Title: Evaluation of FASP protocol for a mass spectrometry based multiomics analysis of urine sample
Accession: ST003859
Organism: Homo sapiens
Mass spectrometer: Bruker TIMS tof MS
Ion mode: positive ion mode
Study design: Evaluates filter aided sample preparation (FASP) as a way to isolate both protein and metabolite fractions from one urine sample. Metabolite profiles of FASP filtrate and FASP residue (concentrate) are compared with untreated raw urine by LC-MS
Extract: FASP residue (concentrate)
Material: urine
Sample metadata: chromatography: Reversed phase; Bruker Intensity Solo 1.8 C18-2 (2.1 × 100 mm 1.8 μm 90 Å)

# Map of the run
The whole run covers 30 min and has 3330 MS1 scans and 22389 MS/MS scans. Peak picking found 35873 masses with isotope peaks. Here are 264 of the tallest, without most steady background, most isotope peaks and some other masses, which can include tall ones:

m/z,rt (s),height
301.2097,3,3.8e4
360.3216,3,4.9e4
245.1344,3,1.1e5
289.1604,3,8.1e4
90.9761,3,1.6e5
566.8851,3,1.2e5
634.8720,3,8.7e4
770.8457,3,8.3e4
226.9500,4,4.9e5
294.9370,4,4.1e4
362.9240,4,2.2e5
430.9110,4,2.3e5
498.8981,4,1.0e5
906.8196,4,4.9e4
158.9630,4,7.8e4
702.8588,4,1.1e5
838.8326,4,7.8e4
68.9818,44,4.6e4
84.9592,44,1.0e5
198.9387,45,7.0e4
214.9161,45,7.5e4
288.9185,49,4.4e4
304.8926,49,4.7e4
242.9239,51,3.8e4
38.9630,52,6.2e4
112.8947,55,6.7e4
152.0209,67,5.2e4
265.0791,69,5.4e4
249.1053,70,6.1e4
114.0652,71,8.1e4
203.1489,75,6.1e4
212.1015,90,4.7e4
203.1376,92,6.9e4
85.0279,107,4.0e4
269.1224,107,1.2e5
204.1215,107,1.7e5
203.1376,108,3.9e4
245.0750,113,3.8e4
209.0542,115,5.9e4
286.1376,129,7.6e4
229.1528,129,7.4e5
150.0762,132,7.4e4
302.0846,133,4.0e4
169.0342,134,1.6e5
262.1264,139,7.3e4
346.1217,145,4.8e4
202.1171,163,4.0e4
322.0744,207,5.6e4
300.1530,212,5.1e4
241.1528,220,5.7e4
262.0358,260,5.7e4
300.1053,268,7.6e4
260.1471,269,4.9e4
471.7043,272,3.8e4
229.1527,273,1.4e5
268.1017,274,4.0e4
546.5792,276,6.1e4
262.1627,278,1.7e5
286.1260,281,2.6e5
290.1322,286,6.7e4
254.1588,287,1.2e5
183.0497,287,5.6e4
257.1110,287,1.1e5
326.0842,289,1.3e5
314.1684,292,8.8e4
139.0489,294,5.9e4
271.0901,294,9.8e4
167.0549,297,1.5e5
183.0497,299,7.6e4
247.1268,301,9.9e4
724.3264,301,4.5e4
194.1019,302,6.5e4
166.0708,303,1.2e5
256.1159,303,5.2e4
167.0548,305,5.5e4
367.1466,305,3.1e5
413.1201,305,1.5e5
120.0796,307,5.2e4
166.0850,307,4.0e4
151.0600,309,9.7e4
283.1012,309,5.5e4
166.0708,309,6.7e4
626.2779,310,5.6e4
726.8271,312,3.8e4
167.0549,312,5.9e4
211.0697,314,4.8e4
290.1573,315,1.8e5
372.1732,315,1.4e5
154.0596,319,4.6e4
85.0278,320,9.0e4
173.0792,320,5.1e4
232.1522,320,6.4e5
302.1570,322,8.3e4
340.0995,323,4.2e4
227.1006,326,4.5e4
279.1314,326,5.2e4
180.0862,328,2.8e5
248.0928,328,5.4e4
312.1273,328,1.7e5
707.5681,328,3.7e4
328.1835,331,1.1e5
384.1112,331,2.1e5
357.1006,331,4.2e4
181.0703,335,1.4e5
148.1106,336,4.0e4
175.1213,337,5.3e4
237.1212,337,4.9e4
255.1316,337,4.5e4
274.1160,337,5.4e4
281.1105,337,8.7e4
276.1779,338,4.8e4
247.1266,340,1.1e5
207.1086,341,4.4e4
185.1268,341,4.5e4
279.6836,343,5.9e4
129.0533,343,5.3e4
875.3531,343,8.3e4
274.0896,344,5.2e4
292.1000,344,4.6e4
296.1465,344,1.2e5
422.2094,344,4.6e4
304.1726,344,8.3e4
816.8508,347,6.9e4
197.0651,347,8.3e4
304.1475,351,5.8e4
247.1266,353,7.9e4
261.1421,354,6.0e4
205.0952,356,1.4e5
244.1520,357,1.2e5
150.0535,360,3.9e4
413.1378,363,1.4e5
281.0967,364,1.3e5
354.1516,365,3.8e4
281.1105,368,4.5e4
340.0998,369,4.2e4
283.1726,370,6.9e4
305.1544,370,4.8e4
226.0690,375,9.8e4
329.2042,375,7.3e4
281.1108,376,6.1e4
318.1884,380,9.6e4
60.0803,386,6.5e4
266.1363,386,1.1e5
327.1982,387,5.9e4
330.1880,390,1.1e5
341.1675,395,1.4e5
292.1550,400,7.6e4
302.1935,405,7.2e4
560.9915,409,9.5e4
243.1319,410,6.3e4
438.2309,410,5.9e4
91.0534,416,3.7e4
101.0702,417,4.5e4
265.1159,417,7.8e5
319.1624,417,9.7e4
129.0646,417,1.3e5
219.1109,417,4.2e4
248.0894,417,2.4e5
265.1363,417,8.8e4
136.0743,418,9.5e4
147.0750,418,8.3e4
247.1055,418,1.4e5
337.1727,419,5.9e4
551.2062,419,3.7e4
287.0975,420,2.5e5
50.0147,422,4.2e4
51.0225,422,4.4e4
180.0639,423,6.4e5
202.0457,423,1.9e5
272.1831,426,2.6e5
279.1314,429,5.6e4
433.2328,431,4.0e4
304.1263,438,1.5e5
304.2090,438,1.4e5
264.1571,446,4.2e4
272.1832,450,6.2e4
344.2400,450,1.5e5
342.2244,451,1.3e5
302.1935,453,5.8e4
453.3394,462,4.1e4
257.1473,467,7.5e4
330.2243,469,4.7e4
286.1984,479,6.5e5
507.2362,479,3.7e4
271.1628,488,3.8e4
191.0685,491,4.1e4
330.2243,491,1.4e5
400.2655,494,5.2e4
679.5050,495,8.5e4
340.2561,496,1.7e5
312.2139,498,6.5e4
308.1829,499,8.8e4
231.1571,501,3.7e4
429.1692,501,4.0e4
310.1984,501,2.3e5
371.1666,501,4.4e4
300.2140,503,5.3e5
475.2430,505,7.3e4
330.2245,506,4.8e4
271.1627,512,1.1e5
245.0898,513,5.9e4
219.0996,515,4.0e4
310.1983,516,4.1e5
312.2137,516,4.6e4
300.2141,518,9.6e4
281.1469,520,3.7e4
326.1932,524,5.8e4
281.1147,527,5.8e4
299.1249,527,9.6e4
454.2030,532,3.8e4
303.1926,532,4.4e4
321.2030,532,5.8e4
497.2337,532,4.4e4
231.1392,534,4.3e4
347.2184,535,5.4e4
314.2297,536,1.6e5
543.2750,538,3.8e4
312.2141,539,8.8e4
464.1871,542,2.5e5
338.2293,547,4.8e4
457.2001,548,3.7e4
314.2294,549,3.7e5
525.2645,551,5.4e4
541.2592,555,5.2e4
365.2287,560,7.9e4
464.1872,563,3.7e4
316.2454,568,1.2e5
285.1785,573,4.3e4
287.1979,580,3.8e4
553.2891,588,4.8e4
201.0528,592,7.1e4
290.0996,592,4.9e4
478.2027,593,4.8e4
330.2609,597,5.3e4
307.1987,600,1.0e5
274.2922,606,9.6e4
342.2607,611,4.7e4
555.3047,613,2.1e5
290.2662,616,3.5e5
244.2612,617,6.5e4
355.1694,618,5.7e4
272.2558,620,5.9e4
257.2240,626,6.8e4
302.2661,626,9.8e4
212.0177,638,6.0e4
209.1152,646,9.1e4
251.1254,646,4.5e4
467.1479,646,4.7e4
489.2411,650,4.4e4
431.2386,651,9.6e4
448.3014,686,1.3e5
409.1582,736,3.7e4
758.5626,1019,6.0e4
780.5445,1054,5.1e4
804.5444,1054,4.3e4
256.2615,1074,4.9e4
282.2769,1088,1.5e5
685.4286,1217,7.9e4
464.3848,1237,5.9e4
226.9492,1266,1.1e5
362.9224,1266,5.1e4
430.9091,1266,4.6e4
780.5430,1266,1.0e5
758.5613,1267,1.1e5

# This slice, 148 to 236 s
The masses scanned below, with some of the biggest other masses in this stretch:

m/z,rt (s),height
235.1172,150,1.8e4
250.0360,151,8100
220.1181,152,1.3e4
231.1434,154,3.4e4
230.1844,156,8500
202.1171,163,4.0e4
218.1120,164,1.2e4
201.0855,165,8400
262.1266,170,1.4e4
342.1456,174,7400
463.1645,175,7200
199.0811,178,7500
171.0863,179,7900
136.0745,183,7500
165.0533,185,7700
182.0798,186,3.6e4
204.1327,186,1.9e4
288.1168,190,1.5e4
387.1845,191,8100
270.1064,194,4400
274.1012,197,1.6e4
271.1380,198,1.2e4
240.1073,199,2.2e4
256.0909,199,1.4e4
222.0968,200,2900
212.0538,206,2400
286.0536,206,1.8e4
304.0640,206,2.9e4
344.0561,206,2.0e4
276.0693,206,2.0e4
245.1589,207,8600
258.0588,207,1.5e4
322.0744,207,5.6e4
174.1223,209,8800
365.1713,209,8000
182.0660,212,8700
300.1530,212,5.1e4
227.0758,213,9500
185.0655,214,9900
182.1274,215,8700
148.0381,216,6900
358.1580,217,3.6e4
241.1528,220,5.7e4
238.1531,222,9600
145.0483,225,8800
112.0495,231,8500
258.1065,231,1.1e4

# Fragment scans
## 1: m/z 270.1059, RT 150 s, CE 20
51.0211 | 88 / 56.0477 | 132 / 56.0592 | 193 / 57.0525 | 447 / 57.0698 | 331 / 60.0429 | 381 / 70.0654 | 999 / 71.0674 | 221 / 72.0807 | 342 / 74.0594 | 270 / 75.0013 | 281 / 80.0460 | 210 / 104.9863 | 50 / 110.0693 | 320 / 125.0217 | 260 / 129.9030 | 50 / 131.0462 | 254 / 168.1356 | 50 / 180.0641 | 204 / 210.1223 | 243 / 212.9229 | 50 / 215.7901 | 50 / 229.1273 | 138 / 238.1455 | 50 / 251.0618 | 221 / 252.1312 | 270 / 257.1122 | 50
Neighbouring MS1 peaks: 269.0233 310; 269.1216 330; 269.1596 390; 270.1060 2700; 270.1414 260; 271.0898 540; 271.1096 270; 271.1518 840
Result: Low-mass fragments fit 74.0594 C3H8NO+, 72.0807 C4H10N+, 57.0698 C4H9+.

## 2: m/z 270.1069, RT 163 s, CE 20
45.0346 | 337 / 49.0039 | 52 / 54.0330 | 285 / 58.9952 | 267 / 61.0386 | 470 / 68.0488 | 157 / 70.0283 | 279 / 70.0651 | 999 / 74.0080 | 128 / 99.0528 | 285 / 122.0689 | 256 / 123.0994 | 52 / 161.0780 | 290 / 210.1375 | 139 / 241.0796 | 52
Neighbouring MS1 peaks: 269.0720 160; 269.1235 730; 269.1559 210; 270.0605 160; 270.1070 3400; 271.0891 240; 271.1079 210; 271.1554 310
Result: Low-mass fragments fit 70.0651 C4H8N+, 70.0283 C3H4NO+, 68.0488 C4H6N+, 54.0330 C3H4N+.

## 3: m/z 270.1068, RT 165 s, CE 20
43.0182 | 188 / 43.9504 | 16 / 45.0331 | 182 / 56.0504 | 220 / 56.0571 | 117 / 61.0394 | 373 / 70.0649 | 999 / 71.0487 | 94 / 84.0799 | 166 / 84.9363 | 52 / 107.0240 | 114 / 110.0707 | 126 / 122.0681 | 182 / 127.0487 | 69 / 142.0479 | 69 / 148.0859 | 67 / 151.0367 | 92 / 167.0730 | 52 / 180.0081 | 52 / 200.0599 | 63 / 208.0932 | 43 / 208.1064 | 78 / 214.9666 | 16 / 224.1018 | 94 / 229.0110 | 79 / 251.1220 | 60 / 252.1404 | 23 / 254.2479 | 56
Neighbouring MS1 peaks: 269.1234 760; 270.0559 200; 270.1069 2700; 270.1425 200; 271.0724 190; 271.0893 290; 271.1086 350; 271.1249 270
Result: Low-mass fragments fit 148.0859 C8H10N3+, 110.0707 C5H8N3+, 84.0799 C5H10N+, 71.0487 C4H7O+, 70.0649 C4H8N+, 45.0331 C2H5O+. Tentative formulas, best first: C11H16N3O5+, score 0.24.

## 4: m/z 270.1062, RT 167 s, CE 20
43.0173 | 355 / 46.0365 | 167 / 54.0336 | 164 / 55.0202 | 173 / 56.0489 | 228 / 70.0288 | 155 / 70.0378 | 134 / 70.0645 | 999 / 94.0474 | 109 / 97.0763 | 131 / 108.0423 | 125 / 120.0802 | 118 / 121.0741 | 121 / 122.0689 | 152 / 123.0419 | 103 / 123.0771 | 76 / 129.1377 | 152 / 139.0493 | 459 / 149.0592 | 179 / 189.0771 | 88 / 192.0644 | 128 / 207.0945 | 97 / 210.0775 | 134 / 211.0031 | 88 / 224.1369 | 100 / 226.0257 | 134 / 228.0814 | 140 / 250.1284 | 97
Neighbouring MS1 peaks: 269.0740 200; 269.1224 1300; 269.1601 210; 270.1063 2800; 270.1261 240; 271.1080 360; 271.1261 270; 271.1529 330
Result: Low-mass fragments fit 139.0493 C6H7N2O2+, 70.0645 C4H8N+, 56.0489 C3H6N+, 54.0336 C3H4N+, 43.0173 C2H3O+. Tentative formulas, best first: C11H16N3O5+, score 0.18.

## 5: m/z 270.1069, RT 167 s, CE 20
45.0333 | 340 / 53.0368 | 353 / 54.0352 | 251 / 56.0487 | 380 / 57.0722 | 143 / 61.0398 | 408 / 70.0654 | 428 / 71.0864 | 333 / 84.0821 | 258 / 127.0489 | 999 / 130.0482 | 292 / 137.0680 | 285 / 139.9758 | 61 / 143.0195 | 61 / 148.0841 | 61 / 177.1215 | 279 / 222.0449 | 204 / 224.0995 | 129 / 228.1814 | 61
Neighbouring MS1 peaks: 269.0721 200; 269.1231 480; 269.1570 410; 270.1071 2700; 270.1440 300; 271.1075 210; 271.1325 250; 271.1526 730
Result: Low-mass fragments fit 127.0489 C5H7N2O2+, 56.0487 C3H6N+, 45.0333 C2H5O+.

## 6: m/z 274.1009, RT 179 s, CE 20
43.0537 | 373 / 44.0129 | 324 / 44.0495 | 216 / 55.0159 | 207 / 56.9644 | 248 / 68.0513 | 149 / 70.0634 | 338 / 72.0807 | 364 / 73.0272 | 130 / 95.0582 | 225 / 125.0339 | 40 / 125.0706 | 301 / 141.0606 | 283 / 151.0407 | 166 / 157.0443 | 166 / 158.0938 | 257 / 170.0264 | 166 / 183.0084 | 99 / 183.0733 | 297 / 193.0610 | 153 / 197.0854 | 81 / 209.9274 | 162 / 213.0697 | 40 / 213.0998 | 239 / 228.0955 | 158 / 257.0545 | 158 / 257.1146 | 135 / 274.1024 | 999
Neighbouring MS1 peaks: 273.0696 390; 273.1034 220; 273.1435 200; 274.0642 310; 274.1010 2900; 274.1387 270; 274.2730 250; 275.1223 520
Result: Precursor loses CH2O2 to 228.0955. Low-mass fragments fit 125.0339 C5H5N2O2+, 72.0807 C4H10N+, 44.0495 C2H6N+, 43.0537 C3H7+.

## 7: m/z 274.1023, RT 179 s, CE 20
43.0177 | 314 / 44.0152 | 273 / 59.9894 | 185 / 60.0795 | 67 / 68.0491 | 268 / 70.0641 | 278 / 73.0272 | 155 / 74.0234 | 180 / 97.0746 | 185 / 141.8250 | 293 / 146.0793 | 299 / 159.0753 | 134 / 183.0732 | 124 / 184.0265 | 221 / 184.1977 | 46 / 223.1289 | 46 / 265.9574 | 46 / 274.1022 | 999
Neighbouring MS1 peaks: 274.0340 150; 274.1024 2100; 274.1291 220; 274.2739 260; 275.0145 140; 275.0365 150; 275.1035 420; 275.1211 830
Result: Low-mass fragments fit 159.0753 C6H11N2O3+, 74.0234 C2H4NO2+, 70.0641 C4H8N+, 68.0491 C4H6N+, 43.0177 C2H3O+.

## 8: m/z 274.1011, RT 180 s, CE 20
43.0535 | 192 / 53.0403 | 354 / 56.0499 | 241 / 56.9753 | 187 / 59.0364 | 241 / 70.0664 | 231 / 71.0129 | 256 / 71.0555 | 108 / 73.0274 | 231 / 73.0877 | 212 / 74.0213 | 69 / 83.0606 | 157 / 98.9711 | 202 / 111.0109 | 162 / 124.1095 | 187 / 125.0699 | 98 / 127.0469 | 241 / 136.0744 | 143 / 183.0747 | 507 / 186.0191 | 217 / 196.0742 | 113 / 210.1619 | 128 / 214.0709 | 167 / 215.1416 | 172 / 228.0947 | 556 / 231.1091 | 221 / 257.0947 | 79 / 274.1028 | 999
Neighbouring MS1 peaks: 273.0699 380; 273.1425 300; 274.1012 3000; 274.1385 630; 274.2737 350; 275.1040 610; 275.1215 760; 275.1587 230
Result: Low-mass fragments fit 136.0744 C8H10NO+, 125.0699 C6H9N2O+, 73.0274 C3H5O2+, 43.0535 C3H7+.

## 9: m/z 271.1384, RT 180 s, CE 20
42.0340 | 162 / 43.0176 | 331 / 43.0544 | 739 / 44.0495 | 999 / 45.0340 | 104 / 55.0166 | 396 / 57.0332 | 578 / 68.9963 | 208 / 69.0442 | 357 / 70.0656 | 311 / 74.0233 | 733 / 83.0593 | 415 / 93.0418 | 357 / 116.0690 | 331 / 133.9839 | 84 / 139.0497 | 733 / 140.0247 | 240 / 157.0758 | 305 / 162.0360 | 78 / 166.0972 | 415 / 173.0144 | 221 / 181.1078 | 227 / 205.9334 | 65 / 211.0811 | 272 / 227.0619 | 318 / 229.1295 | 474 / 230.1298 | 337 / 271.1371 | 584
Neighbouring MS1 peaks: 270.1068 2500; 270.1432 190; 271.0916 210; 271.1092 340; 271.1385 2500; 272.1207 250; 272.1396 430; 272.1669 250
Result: Ion formula probably C11H19N4O4+. This scan alone may not settle the call.
Peak formulas, by exact mass:
- 42.0340 = C2H4N+
- 43.0176 = C2H3O+
- 43.0544 = C3H7+
- 44.0495 = C2H6N+
- 45.0340 = C2H5O+
- 55.0166 = C3H3O+
- 57.0332 = C3H5O+
- 68.9963 = C3HO2+
- 69.0442 = C3H5N2+
- 70.0656 = C4H8N+
- 74.0233 = C2H4NO2+
- 83.0593 = C4H7N2+
- 116.0690 = C5H10NO2+
- 139.0497 = C6H7N2O2+
- 157.0758 = C10H9N2+
- 166.0972 = C8H12N3O+
- 181.1078 = C8H13N4O+ (loss of C3H6O3)
- 211.0811 = C8H11N4O3+ (loss of C3H8O)
- 271.1371 = C11H19N4O4+ precursor

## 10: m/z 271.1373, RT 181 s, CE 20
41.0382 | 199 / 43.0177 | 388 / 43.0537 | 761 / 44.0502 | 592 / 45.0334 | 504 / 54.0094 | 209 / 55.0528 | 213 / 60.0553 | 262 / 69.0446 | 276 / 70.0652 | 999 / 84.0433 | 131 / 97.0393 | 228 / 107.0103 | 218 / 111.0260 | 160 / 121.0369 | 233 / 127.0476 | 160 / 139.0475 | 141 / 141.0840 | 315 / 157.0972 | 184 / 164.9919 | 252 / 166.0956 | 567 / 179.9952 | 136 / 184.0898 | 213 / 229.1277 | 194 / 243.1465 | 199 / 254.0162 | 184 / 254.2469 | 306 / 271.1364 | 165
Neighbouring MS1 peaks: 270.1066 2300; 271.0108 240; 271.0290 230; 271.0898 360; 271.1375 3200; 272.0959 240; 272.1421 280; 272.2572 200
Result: Ion formula probably C11H19N4O4+. This scan alone may not settle the call.
Peak formulas, by exact mass:
- 41.0382 = C3H5+
- 43.0177 = C2H3O+
- 43.0537 = C3H7+
- 45.0334 = C2H5O+
- 55.0528 = C4H7+
- 69.0446 = C3H5N2+
- 70.0652 = C4H8N+
- 84.0433 = C4H6NO+
- 97.0393 = C4H5N2O+
- 107.0103 = C4HN3O+•
- 166.0956 = C8H12N3O+
- 229.1277 = C9H17N4O3+ (loss of C2H2O)
- 271.1364 = C11H19N4O4+ precursor

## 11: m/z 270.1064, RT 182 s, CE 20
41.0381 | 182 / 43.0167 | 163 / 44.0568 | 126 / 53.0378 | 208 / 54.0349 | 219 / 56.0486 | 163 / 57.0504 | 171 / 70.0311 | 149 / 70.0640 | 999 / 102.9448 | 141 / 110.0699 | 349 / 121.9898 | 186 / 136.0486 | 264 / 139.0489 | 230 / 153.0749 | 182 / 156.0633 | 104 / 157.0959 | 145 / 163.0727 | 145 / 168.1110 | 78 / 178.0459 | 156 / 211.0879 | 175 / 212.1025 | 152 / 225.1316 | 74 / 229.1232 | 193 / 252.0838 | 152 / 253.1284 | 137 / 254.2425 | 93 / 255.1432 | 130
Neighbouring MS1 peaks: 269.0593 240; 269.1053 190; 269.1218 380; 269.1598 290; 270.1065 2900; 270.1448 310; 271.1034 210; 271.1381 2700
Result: Low-mass fragments fit 157.0959 C7H13N2O2+, 153.0749 C5H13O5+, 139.0489 C6H7N2O2+, 56.0486 C3H6N+, 53.0378 C4H5+, 41.0381 C3H5+.

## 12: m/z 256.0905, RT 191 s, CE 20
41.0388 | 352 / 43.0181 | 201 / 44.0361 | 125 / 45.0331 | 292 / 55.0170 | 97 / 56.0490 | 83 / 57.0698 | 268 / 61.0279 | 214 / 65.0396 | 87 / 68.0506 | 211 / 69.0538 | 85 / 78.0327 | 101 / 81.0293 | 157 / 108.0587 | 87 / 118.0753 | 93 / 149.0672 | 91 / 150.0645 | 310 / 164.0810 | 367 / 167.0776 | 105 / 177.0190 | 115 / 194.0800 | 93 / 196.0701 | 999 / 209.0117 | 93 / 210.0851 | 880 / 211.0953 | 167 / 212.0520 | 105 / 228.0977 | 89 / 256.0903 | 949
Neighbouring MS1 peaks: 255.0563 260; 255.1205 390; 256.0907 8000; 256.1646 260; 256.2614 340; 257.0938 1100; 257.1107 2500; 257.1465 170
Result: Ion formula probably C10H14N3O5+.
Peak formulas, by exact mass:
- 41.0388 = C3H5+
- 43.0181 = C2H3O+
- 45.0331 = C2H5O+
- 55.0170 = C3H3O+
- 56.0490 = C3H6N+
- 57.0698 = C4H9+
- 61.0279 = C2H5O2+
- 78.0327 = C5H4N+
- 150.0645 = C7H8N3O+
- 164.0810 = C8H10N3O+ (loss of C2H4O4)
- 196.0701 = C8H10N3O3+ (loss of C2H4O2)
- 210.0851 = C9H12N3O3+ (loss of CH2O2)
- 256.0903 = C10H14N3O5+ precursor

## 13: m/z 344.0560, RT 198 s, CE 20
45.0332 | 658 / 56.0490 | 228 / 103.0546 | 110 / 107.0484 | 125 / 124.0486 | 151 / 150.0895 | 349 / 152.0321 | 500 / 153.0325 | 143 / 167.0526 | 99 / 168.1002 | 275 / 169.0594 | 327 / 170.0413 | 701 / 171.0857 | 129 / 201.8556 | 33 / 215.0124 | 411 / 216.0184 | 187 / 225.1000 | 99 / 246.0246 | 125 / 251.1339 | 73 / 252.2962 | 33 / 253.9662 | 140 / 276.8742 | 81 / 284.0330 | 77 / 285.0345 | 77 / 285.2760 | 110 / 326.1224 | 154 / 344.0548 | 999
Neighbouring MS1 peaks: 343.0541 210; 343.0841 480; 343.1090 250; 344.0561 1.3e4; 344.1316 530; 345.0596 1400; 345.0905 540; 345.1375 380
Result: Ion formula C11H15NNaO10+; adduct and structure open. Another ion of the same compound would help confirm this.

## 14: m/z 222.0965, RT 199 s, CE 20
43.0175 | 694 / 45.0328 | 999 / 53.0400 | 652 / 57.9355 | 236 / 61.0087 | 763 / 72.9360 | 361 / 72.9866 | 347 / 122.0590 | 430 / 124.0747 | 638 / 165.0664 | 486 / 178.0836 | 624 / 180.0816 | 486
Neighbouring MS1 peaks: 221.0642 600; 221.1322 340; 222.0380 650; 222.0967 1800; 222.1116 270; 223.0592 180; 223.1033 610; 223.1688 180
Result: Ion formula probably C9H12N5O2+. Another ion of the same compound would help confirm this.
Peak formulas, by exact mass:
- 43.0175 = C2H3O+
- 45.0328 = C2H5O+
- 122.0590 = C7H8NO+
- 124.0747 = C7H10NO+ (loss of C2H2N4O)
- 178.0836 = C8H10N4O+•

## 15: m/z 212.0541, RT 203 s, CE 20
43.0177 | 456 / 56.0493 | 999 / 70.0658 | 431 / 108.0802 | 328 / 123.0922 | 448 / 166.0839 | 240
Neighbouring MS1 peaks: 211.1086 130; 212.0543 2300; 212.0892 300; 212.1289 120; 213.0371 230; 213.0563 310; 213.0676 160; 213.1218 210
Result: Ion formula C9H10NO5+; adduct and structure open. May be an in-source fragment.
Peak formulas, by exact mass:
- 43.0177 = C2H3O+
- 56.0493 = C3H6N+

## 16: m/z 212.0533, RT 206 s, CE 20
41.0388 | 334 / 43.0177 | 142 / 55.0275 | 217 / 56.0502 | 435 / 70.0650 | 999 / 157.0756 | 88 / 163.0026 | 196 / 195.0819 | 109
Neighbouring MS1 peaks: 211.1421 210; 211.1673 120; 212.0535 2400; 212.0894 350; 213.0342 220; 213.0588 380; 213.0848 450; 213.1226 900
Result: Ion formula probably C9H10NO5+.

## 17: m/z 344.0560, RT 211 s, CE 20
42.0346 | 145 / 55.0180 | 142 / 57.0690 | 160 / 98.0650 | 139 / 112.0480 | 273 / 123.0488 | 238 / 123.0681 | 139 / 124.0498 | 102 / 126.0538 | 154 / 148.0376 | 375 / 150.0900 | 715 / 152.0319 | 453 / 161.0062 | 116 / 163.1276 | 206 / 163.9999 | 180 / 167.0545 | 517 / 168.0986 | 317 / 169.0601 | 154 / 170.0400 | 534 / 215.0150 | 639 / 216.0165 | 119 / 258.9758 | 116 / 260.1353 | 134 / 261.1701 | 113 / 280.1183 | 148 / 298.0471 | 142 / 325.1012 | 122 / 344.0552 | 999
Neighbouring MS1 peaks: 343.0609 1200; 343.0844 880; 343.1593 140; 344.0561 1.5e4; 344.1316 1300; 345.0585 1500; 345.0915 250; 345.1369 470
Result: C11H15NNaO10+; most likely C11H15NO10 as [M+Na]+. No structure assigned. Another ion of the same compound would help confirm this.
Peak formulas, by exact mass:
- 55.0180 = C3H3O+
- 57.0690 = C4H9+
- 126.0538 = C6H8NO2+
- 148.0376 = C8H6NO2+
- 161.0062 = C5H5O6+
- 167.0545 = C5H11O6+
- 215.0150 = C6H8NaO7+
- 344.0552 = C11H15NNaO10+ precursor

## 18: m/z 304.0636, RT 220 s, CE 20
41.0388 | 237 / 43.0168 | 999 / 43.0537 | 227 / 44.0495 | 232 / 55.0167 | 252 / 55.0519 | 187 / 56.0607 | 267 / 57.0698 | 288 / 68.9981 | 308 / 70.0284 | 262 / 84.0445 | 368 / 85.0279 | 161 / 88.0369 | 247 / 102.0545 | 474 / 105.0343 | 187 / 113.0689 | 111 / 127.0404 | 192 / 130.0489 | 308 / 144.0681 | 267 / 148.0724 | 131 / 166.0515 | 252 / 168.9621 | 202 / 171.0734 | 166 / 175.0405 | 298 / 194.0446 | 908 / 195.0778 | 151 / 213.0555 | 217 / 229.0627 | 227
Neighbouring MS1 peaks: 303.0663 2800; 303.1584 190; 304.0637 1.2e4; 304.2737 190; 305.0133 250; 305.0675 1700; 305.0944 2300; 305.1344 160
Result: Ion formula C11H14NO9+; adduct and structure open. Another ion of the same compound would help confirm this.
Peak formulas, by exact mass:
- 41.0388 = C3H5+
- 43.0168 = C2H3O+
- 43.0537 = C3H7+
- 44.0495 = C2H6N+
- 55.0167 = C3H3O+
- 57.0698 = C4H9+
- 70.0284 = C3H4NO+
- 84.0445 = C4H6NO+
- 85.0279 = C4H5O2+
- 102.0545 = C4H8NO2+
- 127.0404 = C9H5N+•
- 130.0489 = C5H8NO3+

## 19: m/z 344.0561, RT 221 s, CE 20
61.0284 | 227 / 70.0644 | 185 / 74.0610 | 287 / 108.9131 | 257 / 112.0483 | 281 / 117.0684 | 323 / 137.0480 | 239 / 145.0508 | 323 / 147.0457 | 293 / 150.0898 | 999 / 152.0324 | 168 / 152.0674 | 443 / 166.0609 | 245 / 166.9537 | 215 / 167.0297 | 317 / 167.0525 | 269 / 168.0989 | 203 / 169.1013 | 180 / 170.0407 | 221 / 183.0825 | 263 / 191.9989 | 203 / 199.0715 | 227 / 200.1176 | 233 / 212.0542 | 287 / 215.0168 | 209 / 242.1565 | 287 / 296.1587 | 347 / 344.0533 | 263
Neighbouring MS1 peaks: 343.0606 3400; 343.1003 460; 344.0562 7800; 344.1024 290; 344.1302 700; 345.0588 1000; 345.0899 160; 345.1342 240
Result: C11H15NNaO10+; most likely C11H15NO10 as [M+Na]+. No structure assigned. Class: Carboxylic acids and derivatives. Another ion of the same compound would help confirm this.
Peak formulas, by exact mass:
- 61.0284 = C2H5O2+
- 70.0644 = C4H8N+
- 117.0684 = C9H9+
- 145.0508 = C9H7NO+•
- 152.0324 = C7H6NO3+
- 152.0674 = C6H11NNaO2+
- 167.0297 = C6H8NaO4+
- 170.0407 = C5H9NNaO4+
- 212.0542 = C9H10NO5+
- 215.0168 = C8H7O7+
- 344.0533 = C11H15NNaO10+ precursor

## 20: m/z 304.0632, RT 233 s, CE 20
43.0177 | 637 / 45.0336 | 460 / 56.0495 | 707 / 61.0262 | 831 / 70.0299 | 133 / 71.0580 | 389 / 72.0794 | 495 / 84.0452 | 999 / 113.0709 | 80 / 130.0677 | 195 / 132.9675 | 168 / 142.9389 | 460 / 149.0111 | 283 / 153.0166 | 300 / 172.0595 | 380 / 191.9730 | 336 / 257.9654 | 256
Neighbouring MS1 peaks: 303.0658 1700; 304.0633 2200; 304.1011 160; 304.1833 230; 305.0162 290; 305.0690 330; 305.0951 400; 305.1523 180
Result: Ion formula C11H14NO9+; adduct and structure open. Another ion of the same compound would help confirm this.

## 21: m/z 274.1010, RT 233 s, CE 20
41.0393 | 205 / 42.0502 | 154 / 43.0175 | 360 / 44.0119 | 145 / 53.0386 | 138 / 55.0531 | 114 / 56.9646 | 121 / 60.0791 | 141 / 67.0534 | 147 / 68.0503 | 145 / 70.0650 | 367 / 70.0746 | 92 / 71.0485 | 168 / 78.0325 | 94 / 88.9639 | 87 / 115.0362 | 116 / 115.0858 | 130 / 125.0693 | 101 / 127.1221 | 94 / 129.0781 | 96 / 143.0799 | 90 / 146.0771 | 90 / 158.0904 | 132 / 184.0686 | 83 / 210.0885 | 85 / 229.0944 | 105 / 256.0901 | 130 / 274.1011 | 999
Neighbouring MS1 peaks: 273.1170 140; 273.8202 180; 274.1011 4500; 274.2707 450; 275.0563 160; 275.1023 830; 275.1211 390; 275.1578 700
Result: Ion formula probably C10H16N3O6+. This scan alone may not settle the call.
Peak formulas, by exact mass:
- 43.0175 = C2H3O+
- 44.0119 = CH2NO+
- 53.0386 = C4H5+
- 55.0531 = C4H7+
- 67.0534 = C5H7+
- 70.0650 = C4H8N+
- 71.0485 = C4H7O+
- 78.0325 = C5H4N+
- 115.0858 = C5H11N2O+
- 125.0693 = C6H9N2O+
- 127.1221 = C7H15N2+
- 143.0799 = C6H11N2O2+
- 158.0904 = C6H12N3O2+
- 256.0901 = C10H14N3O5+ (loss of H2O)
- 274.1011 = C10H16N3O6+ precursor

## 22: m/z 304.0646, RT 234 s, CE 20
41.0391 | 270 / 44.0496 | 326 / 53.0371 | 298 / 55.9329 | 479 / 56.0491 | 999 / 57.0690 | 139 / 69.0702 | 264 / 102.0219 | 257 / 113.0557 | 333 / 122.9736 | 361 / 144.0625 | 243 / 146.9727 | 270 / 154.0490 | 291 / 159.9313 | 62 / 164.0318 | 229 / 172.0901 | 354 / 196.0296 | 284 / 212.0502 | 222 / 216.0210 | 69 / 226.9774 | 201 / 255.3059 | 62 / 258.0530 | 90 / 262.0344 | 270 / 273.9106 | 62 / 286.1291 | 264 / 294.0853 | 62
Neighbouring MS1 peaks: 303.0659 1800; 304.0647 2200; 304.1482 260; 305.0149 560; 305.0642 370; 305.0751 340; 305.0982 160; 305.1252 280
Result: Low-mass fragments fit 154.0490 C7H8NO3+, 57.0690 C4H9+, 56.0491 C3H6N+, 44.0496 C2H6N+.

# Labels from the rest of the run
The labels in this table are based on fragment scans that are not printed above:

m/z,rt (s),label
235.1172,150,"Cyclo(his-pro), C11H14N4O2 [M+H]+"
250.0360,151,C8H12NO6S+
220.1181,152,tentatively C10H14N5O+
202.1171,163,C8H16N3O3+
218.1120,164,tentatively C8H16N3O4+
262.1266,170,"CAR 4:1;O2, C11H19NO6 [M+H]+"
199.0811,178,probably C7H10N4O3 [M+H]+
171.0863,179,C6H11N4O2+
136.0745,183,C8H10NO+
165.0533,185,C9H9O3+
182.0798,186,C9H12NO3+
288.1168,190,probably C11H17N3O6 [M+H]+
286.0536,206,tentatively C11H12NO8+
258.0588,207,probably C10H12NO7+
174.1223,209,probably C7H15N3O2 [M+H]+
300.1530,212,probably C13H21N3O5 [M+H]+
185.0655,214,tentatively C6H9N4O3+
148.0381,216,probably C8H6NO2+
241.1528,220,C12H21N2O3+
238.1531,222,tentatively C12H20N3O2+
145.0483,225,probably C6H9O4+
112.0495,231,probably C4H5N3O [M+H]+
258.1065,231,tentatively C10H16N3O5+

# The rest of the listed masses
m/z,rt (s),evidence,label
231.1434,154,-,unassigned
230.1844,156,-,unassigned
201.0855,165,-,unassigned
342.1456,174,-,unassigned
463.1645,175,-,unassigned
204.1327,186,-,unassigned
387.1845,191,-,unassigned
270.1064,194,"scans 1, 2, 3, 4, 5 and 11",unassigned
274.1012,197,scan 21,tentatively C10H16N3O6+
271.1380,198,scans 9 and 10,tentatively C11H19N4O4+
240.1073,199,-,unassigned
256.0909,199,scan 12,tentatively C10H14N3O5+
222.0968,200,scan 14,tentatively C9H12N5O2+
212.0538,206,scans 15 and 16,probably C9H10NO5+
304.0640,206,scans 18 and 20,probably C11H14NO9+
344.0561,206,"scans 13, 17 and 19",probably C11H15NO10 [M+Na]+
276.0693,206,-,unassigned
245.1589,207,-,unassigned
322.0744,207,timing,probably [M+H]+ of the molecule that gives 344.0561 (C11H15NO10)
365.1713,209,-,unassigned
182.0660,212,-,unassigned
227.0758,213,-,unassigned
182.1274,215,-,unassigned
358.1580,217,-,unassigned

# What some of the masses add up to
- At 206 s, 2 masses probably come from one molecule, C11H15NO10: 344.0561 [M+Na]+ and 322.0744 [M+H]+.